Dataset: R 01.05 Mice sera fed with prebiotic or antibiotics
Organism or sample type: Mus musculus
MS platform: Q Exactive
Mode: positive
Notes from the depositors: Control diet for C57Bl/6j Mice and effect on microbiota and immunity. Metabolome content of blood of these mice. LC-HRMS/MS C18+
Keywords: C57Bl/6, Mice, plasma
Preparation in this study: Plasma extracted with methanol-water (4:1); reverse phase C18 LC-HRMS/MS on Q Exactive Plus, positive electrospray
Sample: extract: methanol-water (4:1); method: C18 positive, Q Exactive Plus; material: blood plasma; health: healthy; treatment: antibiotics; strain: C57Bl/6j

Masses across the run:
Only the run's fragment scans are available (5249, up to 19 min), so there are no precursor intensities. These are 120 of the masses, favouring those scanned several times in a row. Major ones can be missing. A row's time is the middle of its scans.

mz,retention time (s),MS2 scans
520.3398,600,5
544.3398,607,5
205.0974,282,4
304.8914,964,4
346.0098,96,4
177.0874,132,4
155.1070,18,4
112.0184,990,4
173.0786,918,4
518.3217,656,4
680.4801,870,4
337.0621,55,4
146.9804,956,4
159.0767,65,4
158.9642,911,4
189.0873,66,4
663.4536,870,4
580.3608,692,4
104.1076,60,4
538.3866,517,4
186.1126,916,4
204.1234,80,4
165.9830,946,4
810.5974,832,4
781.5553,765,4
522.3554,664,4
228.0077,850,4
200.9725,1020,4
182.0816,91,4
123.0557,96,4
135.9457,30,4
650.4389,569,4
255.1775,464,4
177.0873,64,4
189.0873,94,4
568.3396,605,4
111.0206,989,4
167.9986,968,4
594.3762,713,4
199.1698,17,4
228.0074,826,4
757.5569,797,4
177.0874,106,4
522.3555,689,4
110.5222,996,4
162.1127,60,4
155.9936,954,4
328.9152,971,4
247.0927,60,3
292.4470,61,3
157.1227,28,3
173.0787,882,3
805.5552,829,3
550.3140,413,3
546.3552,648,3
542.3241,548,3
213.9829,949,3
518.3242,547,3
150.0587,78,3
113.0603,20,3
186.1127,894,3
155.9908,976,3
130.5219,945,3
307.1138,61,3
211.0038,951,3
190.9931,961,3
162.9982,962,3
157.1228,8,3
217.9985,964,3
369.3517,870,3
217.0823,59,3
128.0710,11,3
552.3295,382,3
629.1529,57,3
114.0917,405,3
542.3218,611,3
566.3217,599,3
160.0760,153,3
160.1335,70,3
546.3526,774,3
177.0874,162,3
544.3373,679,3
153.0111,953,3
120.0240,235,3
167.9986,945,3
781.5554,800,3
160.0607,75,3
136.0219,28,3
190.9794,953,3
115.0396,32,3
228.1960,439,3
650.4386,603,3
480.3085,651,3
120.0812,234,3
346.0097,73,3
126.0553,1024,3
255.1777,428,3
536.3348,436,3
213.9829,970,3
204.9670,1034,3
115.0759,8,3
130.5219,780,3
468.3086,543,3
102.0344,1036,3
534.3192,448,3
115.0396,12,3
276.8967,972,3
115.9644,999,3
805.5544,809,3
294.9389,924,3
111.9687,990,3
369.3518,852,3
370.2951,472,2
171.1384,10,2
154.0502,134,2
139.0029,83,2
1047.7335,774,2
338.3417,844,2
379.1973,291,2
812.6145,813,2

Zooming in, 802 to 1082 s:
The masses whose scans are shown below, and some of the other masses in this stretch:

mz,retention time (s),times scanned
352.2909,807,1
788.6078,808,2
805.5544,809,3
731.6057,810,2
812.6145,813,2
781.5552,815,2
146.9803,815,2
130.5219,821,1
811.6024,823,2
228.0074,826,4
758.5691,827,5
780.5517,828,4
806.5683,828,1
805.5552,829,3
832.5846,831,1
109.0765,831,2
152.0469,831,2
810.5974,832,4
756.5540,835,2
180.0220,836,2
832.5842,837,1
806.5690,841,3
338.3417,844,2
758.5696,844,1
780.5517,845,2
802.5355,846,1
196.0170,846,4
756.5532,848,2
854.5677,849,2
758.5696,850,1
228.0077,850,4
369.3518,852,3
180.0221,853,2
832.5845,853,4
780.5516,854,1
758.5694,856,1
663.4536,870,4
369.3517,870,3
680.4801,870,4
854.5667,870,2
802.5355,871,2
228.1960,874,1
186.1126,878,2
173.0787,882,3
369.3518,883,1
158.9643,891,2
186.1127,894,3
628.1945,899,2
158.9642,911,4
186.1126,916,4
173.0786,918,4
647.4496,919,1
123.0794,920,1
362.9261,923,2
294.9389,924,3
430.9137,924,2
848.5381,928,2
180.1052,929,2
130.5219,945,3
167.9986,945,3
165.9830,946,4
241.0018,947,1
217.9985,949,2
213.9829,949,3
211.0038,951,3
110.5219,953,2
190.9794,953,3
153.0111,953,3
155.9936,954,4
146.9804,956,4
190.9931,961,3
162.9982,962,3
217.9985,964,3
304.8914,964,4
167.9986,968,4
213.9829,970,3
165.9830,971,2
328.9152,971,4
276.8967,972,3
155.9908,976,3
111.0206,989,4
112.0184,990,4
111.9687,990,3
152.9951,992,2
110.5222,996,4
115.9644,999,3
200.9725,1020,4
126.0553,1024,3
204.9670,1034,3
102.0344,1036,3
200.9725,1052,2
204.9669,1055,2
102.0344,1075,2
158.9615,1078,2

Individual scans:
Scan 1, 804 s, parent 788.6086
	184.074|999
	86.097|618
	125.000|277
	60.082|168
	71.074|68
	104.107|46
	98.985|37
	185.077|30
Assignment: Best ion formula, uncertain: C44H85NO8P+. The selected precursor is its M+2 isotope peak. Estimated probability 0.71.

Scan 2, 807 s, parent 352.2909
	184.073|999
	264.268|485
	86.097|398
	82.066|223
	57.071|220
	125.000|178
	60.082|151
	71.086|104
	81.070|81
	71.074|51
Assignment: Not annotated.

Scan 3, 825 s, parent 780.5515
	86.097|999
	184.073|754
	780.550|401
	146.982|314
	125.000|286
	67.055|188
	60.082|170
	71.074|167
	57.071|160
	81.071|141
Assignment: [M+Na]+ of PC 34:2, C42H80NO8P. This ion alone may not settle the call. Estimated probability 0.92.
Peaks:
- 57.071: C4H9+
- 60.082: C3H10N+
- 67.055: C5H7+
- 81.071: C6H9+
- 86.097: C5H12N+
- 146.982: C2H5NaO4P+
- 780.550: C42H80NNaO8P+ (precursor)

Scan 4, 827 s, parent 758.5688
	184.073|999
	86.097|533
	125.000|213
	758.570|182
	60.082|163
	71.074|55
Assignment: Fragments are those of a phosphatidylcholine. Mass fits PC 34:2, C42H80NO8P, as [M+H]+. Sum composition; the individual chains are not resolved.
Peaks:
- 60.082: C3H10N+
- 86.097: C5H12N+
- 125.000: C2H6O4P+
- 184.073: C5H15NO4P+
- 758.570: C42H81NO8P+ (precursor)

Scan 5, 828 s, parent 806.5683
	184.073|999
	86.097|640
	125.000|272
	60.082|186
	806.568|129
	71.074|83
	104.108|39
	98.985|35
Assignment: PC 38:6, C46H80NO8P, [M+H]+; phosphatidylcholine by its class-specific fragments.
Peaks:
- 60.082: C3H10N+
- 86.097: C5H12N+
- 125.000: C2H6O4P+
- 184.073: C5H15NO4P+
- 806.568: C46H81NO8P+ (precursor)

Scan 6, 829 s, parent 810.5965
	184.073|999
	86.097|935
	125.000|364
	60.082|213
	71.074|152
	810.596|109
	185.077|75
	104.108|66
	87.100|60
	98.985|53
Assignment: Fragments are those of a phosphatidylcholine. Mass fits PC 38:4, C46H84NO8P, as [M+H]+.
Peaks:
- 60.082: C3H10N+
- 86.097: C5H12N+
- 98.985: H4O4P+
- 104.108: C5H14NO+
- 125.000: C2H6O4P+
- 184.073: C5H15NO4P+
- 810.596: C46H85NO8P+ (precursor)

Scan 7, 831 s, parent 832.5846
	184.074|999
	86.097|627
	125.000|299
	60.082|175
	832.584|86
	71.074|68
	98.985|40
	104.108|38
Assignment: [M+H]+ of PC 40:7, C48H82NO8P. Estimated probability 0.93.
Peaks:
- 60.082: C3H10N+
- 86.097: C5H12N+
- 125.000: C2H6O4P+
- 184.074: C5H15NO4P+
- 832.584: C48H83NO8P+ (precursor)

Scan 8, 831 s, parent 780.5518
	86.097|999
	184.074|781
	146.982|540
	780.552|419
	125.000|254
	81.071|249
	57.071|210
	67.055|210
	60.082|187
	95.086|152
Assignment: [M+Na]+ of PC 34:2, C42H80NO8P. This ion alone may not settle the call. Estimated probability 0.91.
Peaks:
- 57.071: C4H9+
- 60.082: C3H10N+
- 67.055: C5H7+
- 81.071: C6H9+
- 86.097: C5H12N+
- 95.086: C7H11+
- 146.982: C2H5NaO4P+
- 780.552: C42H80NNaO8P+ (precursor)

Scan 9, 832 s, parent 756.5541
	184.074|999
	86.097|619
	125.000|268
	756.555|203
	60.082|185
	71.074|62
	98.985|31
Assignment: Fragments are those of a phosphatidylcholine. Mass fits PC 34:3, C42H78NO8P, as [M+H]+.
Peaks:
- 60.082: C3H10N+
- 86.097: C5H12N+
- 125.000: C2H6O4P+
- 184.074: C5H15NO4P+
- 756.555: C42H79NO8P+ (precursor)

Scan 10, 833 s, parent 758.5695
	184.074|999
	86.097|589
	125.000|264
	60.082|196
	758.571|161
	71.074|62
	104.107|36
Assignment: phosphatidylcholine; PC 34:2; C42H80NO8P; [M+H]+. Only the total of carbons and double bonds is known.
Peaks:
- 60.082: C3H10N+
- 86.097: C5H12N+
- 125.000: C2H6O4P+
- 184.074: C5H15NO4P+
- 758.571: C42H81NO8P+ (precursor)

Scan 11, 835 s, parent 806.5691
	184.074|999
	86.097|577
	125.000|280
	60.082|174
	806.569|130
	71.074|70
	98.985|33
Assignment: [M+H]+ of PC 38:6, C46H80NO8P. Estimated probability 0.99.
Peaks:
- 60.082: C3H10N+
- 86.097: C5H12N+
- 125.000: C2H6O4P+
- 184.074: C5H15NO4P+
- 806.569: C46H81NO8P+ (precursor)

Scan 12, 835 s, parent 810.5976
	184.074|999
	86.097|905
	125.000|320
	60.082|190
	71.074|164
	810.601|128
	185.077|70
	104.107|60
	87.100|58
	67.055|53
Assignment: Level 3: PC 38:4 | C46H84NO8P | [M+H]+.
Peaks:
- 60.082: C3H10N+
- 67.055: C5H7+
- 86.097: C5H12N+
- 104.107: C5H14NO+
- 125.000: C2H6O4P+
- 184.074: C5H15NO4P+
- 810.601: C46H85NO8P+ (precursor)

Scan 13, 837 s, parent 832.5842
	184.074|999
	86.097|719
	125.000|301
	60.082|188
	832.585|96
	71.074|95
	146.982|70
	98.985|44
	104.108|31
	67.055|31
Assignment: Ion formula C46H84NNaO8P+; adduct and structure open. Estimated probability 0.96. Class: Glycerophospholipids. This ion alone may not settle the call.
Peaks:
- 60.082: C3H10N+
- 86.097: C5H12N+
- 146.982: C2H5NaO4P+
- 832.585: C46H84NNaO8P+ (precursor)

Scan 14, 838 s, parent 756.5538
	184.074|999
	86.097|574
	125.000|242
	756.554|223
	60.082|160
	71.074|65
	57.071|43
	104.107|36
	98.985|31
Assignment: phosphatidylcholine; PC 34:3; C42H78NO8P; [M+H]+.
Peaks:
- 57.071: C4H9+
- 60.082: C3H10N+
- 86.097: C5H12N+
- 125.000: C2H6O4P+
- 184.074: C5H15NO4P+
- 756.554: C42H79NO8P+ (precursor)

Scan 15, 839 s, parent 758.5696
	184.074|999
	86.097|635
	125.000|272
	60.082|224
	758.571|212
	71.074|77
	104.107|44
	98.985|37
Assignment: phosphatidylcholine; PC 34:2; C42H80NO8P; [M+H]+. Only the total of carbons and double bonds is known.
Peaks:
- 60.082: C3H10N+
- 86.097: C5H12N+
- 104.107: C5H14NO+
- 125.000: C2H6O4P+
- 184.074: C5H15NO4P+
- 758.571: C42H81NO8P+ (precursor)

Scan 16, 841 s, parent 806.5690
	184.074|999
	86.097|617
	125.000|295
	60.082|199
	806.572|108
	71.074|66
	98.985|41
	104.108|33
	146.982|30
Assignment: [M+H]+ of PC 38:6, C46H80NO8P. Estimated probability 0.99.
Peaks:
- 60.082: C3H10N+
- 86.097: C5H12N+
- 98.985: H4O4P+
- 125.000: C2H6O4P+
- 184.074: C5H15NO4P+
- 806.572: C46H81NO8P+ (precursor)

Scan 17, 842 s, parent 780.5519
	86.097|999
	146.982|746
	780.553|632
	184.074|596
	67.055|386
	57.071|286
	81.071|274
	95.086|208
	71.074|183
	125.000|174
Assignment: [M+Na]+ of PC 34:2, C42H80NO8P. This ion alone may not settle the call. Estimated probability 0.92.
Peaks:
- 57.071: C4H9+
- 67.055: C5H7+
- 81.071: C6H9+
- 86.097: C5H12N+
- 95.086: C7H11+
- 146.982: C2H5NaO4P+
- 780.553: C42H80NNaO8P+ (precursor)

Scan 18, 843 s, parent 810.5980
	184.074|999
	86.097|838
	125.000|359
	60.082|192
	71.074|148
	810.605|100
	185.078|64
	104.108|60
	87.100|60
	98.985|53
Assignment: Ion C46H85NO8P+, likely [M+H]+ of C46H84NO8P; structure open. Estimated probability 0.93.
Peaks:
- 60.082: C3H10N+
- 86.097: C5H12N+
- 98.985: H4O4P+
- 104.108: C5H14NO+
- 125.000: C2H6O4P+
- 184.074: C5H15NO4P+
- 810.605: C46H85NO8P+ (precursor)

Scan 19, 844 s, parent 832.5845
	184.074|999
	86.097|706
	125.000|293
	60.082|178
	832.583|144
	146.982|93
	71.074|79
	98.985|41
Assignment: Ion formula C46H84NNaO8P+; adduct and structure open. This ion alone may not settle the call. Estimated probability 0.96.
Peaks:
- 60.082: C3H10N+
- 86.097: C5H12N+
- 146.982: C2H5NaO4P+
- 832.583: C46H84NNaO8P+ (precursor)

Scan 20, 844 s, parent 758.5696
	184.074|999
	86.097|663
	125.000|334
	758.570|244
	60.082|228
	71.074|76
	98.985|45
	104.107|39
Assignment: phosphatidylcholine; PC 34:2; C42H80NO8P; [M+H]+. Sum composition; the individual chains are not resolved.
Peaks:
- 60.082: C3H10N+
- 86.097: C5H12N+
- 98.985: H4O4P+
- 125.000: C2H6O4P+
- 184.074: C5H15NO4P+
- 758.570: C42H81NO8P+ (precursor)

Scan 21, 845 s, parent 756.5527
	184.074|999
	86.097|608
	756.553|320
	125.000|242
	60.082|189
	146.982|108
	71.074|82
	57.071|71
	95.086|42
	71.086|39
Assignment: [M+H]+ of PC 34:3, C42H78NO8P. Estimated probability 0.98.
Peaks:
- 57.071: C4H9+
- 60.082: C3H10N+
- 86.097: C5H12N+
- 95.086: C7H11+
- 125.000: C2H6O4P+
- 184.074: C5H15NO4P+
- 756.553: C42H79NO8P+ (precursor)

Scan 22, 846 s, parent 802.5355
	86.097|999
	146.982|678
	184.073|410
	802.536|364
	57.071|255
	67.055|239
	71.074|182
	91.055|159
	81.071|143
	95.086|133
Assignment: Ion formula C44H78NNaO8P+; adduct and structure open. Estimated probability 0.97. Class: Glycerophospholipids.
Peaks:
- 57.071: C4H9+
- 67.055: C5H7+
- 81.071: C6H9+
- 86.097: C5H12N+
- 91.055: C7H7+
- 95.086: C7H11+
- 146.982: C2H5NaO4P+
- 802.536: C44H78NNaO8P+ (precursor)

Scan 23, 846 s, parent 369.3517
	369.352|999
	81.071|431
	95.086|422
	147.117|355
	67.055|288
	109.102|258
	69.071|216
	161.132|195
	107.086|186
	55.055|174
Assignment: Ion formula C27H45+; adduct and structure open. Estimated probability 1.00. Class: Steroids and steroid derivatives.
Peaks:
- 55.055: C4H7+
- 67.055: C5H7+
- 69.071: C5H9+
- 81.071: C6H9+
- 95.086: C7H11+
- 107.086: C8H11+
- 109.102: C8H13+
- 147.117: C11H15+
- 161.132: C12H17+
- 369.352: C27H45+ (precursor)

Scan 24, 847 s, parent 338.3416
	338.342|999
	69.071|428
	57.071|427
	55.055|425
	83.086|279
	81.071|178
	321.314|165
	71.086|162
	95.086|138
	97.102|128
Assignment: Ion C22H44NO+, likely [M+H]+ of C22H43NO; structure open. Estimated probability 0.96.
Peaks:
- 55.055: C4H7+
- 57.071: C4H9+
- 69.071: C5H9+
- 71.086: C5H11+
- 81.071: C6H9+
- 83.086: C6H11+
- 95.086: C7H11+
- 97.102: C7H13+
- 338.342: C22H44NO+ (precursor)

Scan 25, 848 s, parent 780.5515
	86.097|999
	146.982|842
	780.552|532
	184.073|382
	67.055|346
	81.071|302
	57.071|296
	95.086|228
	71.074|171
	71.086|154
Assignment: [M+Na]+ of PC 34:2, C42H80NO8P. This ion alone may not settle the call. Estimated probability 0.92.
Peaks:
- 57.071: C4H9+
- 67.055: C5H7+
- 71.086: C5H11+
- 81.071: C6H9+
- 86.097: C5H12N+
- 95.086: C7H11+
- 146.982: C2H5NaO4P+
- 780.552: C42H80NNaO8P+ (precursor)

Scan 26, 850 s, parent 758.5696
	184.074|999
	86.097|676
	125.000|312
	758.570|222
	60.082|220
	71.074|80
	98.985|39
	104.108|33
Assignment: Level 3: PC 34:2 | C42H80NO8P | [M+H]+.
Peaks:
- 60.082: C3H10N+
- 86.097: C5H12N+
- 125.000: C2H6O4P+
- 184.074: C5H15NO4P+
- 758.570: C42H81NO8P+ (precursor)

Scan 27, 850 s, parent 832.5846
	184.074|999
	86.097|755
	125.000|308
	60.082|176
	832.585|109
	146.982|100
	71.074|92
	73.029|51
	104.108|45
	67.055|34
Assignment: [M+H]+ of PC 40:7, C48H82NO8P. Estimated probability 0.93.
Peaks:
- 60.082: C3H10N+
- 73.029: C3H5O2+
- 86.097: C5H12N+
- 104.108: C5H14NO+
- 125.000: C2H6O4P+
- 184.074: C5H15NO4P+
- 832.585: C48H83NO8P+ (precursor)

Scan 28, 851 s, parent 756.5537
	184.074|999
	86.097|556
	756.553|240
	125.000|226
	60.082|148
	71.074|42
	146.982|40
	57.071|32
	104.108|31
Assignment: [M+H]+ of PC 34:3, C42H78NO8P. Estimated probability 0.99.
Peaks:
- 60.082: C3H10N+
- 86.097: C5H12N+
- 125.000: C2H6O4P+
- 184.074: C5H15NO4P+
- 756.553: C42H79NO8P+ (precursor)

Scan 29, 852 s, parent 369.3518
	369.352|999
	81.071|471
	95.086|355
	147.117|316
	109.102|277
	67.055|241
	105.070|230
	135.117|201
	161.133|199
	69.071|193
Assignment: Ion formula C27H45+; adduct and structure open. Estimated probability 1.00. Class: Steroids and steroid derivatives.
Peaks:
- 67.055: C5H7+
- 69.071: C5H9+
- 81.071: C6H9+
- 95.086: C7H11+
- 105.070: C8H9+
- 109.102: C8H13+
- 135.117: C10H15+
- 147.117: C11H15+
- 161.133: C12H17+
- 369.352: C27H45+ (precursor)

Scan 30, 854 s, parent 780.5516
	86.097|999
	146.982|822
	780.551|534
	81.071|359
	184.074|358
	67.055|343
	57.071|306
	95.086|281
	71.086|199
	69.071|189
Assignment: [M+Na]+ of PC 34:2, C42H80NO8P. This ion alone may not settle the call. Estimated probability 0.92.
Peaks:
- 57.071: C4H9+
- 67.055: C5H7+
- 69.071: C5H9+
- 71.086: C5H11+
- 81.071: C6H9+
- 86.097: C5H12N+
- 95.086: C7H11+
- 146.982: C2H5NaO4P+
- 780.551: C42H80NNaO8P+ (precursor)

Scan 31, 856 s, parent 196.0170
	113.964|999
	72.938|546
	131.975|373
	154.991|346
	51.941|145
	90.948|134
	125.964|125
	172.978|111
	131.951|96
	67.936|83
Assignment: Likely inorganic or metal-containing ion. Estimated probability 0.80.

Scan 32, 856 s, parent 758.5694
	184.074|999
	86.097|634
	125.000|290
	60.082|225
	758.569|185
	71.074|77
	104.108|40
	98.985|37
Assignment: PC 34:2, C42H80NO8P, [M+H]+; phosphatidylcholine by its class-specific fragments.
Peaks:
- 60.082: C3H10N+
- 86.097: C5H12N+
- 104.108: C5H14NO+
- 125.000: C2H6O4P+
- 184.074: C5H15NO4P+
- 758.569: C42H81NO8P+ (precursor)

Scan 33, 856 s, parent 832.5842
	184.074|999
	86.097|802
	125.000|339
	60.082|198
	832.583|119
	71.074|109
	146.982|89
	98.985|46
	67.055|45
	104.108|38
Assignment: [M+H]+ of PC 40:7, C48H82NO8P. Estimated probability 0.93.
Peaks:
- 60.082: C3H10N+
- 67.055: C5H7+
- 86.097: C5H12N+
- 98.985: H4O4P+
- 125.000: C2H6O4P+
- 184.074: C5H15NO4P+
- 832.583: C48H83NO8P+ (precursor)

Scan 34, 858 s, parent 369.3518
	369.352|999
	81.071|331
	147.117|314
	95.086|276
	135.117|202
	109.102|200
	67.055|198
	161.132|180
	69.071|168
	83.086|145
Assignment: Ion formula C27H45+; adduct and structure open. Estimated probability 1.00. Class: Steroids and steroid derivatives.
Peaks:
- 67.055: C5H7+
- 69.071: C5H9+
- 81.071: C6H9+
- 83.086: C6H11+
- 95.086: C7H11+
- 109.102: C8H13+
- 135.117: C10H15+
- 147.117: C11H15+
- 161.132: C12H17+
- 369.352: C27H45+ (precursor)

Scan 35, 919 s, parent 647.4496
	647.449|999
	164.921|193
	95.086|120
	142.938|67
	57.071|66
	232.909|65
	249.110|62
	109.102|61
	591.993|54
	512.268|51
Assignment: Unassigned.

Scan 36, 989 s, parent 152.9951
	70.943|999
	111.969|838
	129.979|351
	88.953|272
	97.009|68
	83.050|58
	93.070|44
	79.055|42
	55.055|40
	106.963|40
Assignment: Likely inorganic or metal-containing ion. This scan alone may not settle the call. Estimated probability 0.78.

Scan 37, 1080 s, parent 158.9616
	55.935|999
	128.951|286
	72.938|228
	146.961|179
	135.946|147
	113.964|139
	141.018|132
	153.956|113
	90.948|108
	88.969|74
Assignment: Likely salt cluster ion. Estimated probability 0.80.

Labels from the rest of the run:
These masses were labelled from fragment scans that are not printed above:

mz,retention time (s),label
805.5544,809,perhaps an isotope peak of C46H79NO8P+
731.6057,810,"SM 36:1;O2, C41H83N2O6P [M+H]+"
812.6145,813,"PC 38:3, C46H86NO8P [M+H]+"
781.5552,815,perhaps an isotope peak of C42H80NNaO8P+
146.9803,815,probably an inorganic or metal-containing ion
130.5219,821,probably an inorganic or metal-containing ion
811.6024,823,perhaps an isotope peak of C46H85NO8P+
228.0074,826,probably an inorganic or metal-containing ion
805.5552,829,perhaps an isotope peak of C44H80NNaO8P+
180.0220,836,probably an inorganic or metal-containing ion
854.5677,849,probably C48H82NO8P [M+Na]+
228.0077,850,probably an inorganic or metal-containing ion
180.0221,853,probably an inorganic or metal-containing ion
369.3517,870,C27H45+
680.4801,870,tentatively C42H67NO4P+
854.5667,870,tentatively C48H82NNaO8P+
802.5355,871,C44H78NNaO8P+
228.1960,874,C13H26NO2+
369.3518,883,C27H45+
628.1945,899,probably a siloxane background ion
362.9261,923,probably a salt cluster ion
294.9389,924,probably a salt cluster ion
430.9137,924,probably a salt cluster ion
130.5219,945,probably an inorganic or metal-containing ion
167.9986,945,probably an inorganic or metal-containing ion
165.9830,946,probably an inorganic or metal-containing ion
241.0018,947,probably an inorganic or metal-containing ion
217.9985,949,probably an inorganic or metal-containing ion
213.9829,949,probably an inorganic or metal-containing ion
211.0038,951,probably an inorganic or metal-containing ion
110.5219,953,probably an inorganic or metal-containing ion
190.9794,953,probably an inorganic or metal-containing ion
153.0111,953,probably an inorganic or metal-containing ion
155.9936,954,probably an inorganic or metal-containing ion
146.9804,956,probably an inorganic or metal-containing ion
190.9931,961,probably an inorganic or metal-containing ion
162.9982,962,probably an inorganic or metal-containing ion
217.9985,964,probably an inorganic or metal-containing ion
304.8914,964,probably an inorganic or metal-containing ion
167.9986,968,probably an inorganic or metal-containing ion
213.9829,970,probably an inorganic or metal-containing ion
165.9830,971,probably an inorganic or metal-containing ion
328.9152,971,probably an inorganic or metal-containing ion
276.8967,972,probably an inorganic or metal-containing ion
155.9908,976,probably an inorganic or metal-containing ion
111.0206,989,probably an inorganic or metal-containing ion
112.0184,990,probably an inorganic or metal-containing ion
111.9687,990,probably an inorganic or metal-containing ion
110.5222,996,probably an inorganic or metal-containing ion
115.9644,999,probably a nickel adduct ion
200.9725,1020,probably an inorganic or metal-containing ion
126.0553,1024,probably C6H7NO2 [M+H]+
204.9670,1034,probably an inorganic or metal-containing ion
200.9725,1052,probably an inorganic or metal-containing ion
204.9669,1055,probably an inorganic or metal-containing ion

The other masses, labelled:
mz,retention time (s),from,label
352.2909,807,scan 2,unlabelled
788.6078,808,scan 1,perhaps an isotope peak of C44H85NO8P+
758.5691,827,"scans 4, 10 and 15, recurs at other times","PC 34:2, C42H80NO8P [M+H]+ (perhaps background, or a peak's tail)"
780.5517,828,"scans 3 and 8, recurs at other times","likely PC 34:2, C42H80NO8P [M+Na]+ (perhaps background, or a peak's tail)"
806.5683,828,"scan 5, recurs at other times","PC 38:6, C46H80NO8P [M+H]+ (perhaps background, or a peak's tail)"
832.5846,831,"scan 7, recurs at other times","PC 40:7, C48H82NO8P [M+H]+ (perhaps background, or a peak's tail)"
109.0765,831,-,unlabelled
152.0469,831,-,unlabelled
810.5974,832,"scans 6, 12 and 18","PC 38:4, C46H84NO8P [M+H]+"
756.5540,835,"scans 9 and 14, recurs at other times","PC 34:3, C42H78NO8P [M+H]+ (perhaps background, or a peak's tail)"
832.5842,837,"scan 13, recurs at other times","probably C46H84NNaO8P+ (perhaps background, or a peak's tail)"
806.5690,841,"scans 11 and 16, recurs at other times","PC 38:6, C46H80NO8P [M+H]+ (perhaps background, or a peak's tail)"
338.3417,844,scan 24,probably C22H43NO [M+H]+
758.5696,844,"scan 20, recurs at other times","PC 34:2, C42H80NO8P [M+H]+ (perhaps background, or a peak's tail)"
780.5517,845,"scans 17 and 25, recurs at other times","likely PC 34:2, C42H80NO8P [M+Na]+ (perhaps background, or a peak's tail)"
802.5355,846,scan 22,C44H78NNaO8P+
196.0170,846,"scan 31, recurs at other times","probably an inorganic or metal-containing ion (perhaps background, or a peak's tail)"
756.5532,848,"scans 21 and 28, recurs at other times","PC 34:3, C42H78NO8P [M+H]+ (perhaps background, or a peak's tail)"
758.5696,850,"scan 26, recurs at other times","PC 34:2, C42H80NO8P [M+H]+ (perhaps background, or a peak's tail)"
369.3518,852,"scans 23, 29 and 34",C27H45+
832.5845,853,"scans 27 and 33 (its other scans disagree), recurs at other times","PC 40:7, C48H82NO8P [M+H]+ (perhaps background, or a peak's tail)"
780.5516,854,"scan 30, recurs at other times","likely PC 34:2, C42H80NO8P [M+Na]+ (perhaps background, or a peak's tail)"
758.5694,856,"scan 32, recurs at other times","PC 34:2, C42H80NO8P [M+H]+ (perhaps background, or a peak's tail)"
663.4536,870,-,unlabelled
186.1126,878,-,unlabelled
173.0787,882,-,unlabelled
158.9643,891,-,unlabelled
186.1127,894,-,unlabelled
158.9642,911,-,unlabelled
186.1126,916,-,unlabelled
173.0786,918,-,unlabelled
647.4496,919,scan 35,unlabelled
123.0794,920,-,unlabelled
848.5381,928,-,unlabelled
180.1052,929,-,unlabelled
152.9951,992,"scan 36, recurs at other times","probably an inorganic or metal-containing ion (perhaps background, or a peak's tail)"
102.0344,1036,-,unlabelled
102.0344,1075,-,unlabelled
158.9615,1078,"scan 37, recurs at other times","probably a salt cluster ion (perhaps background, or a peak's tail)"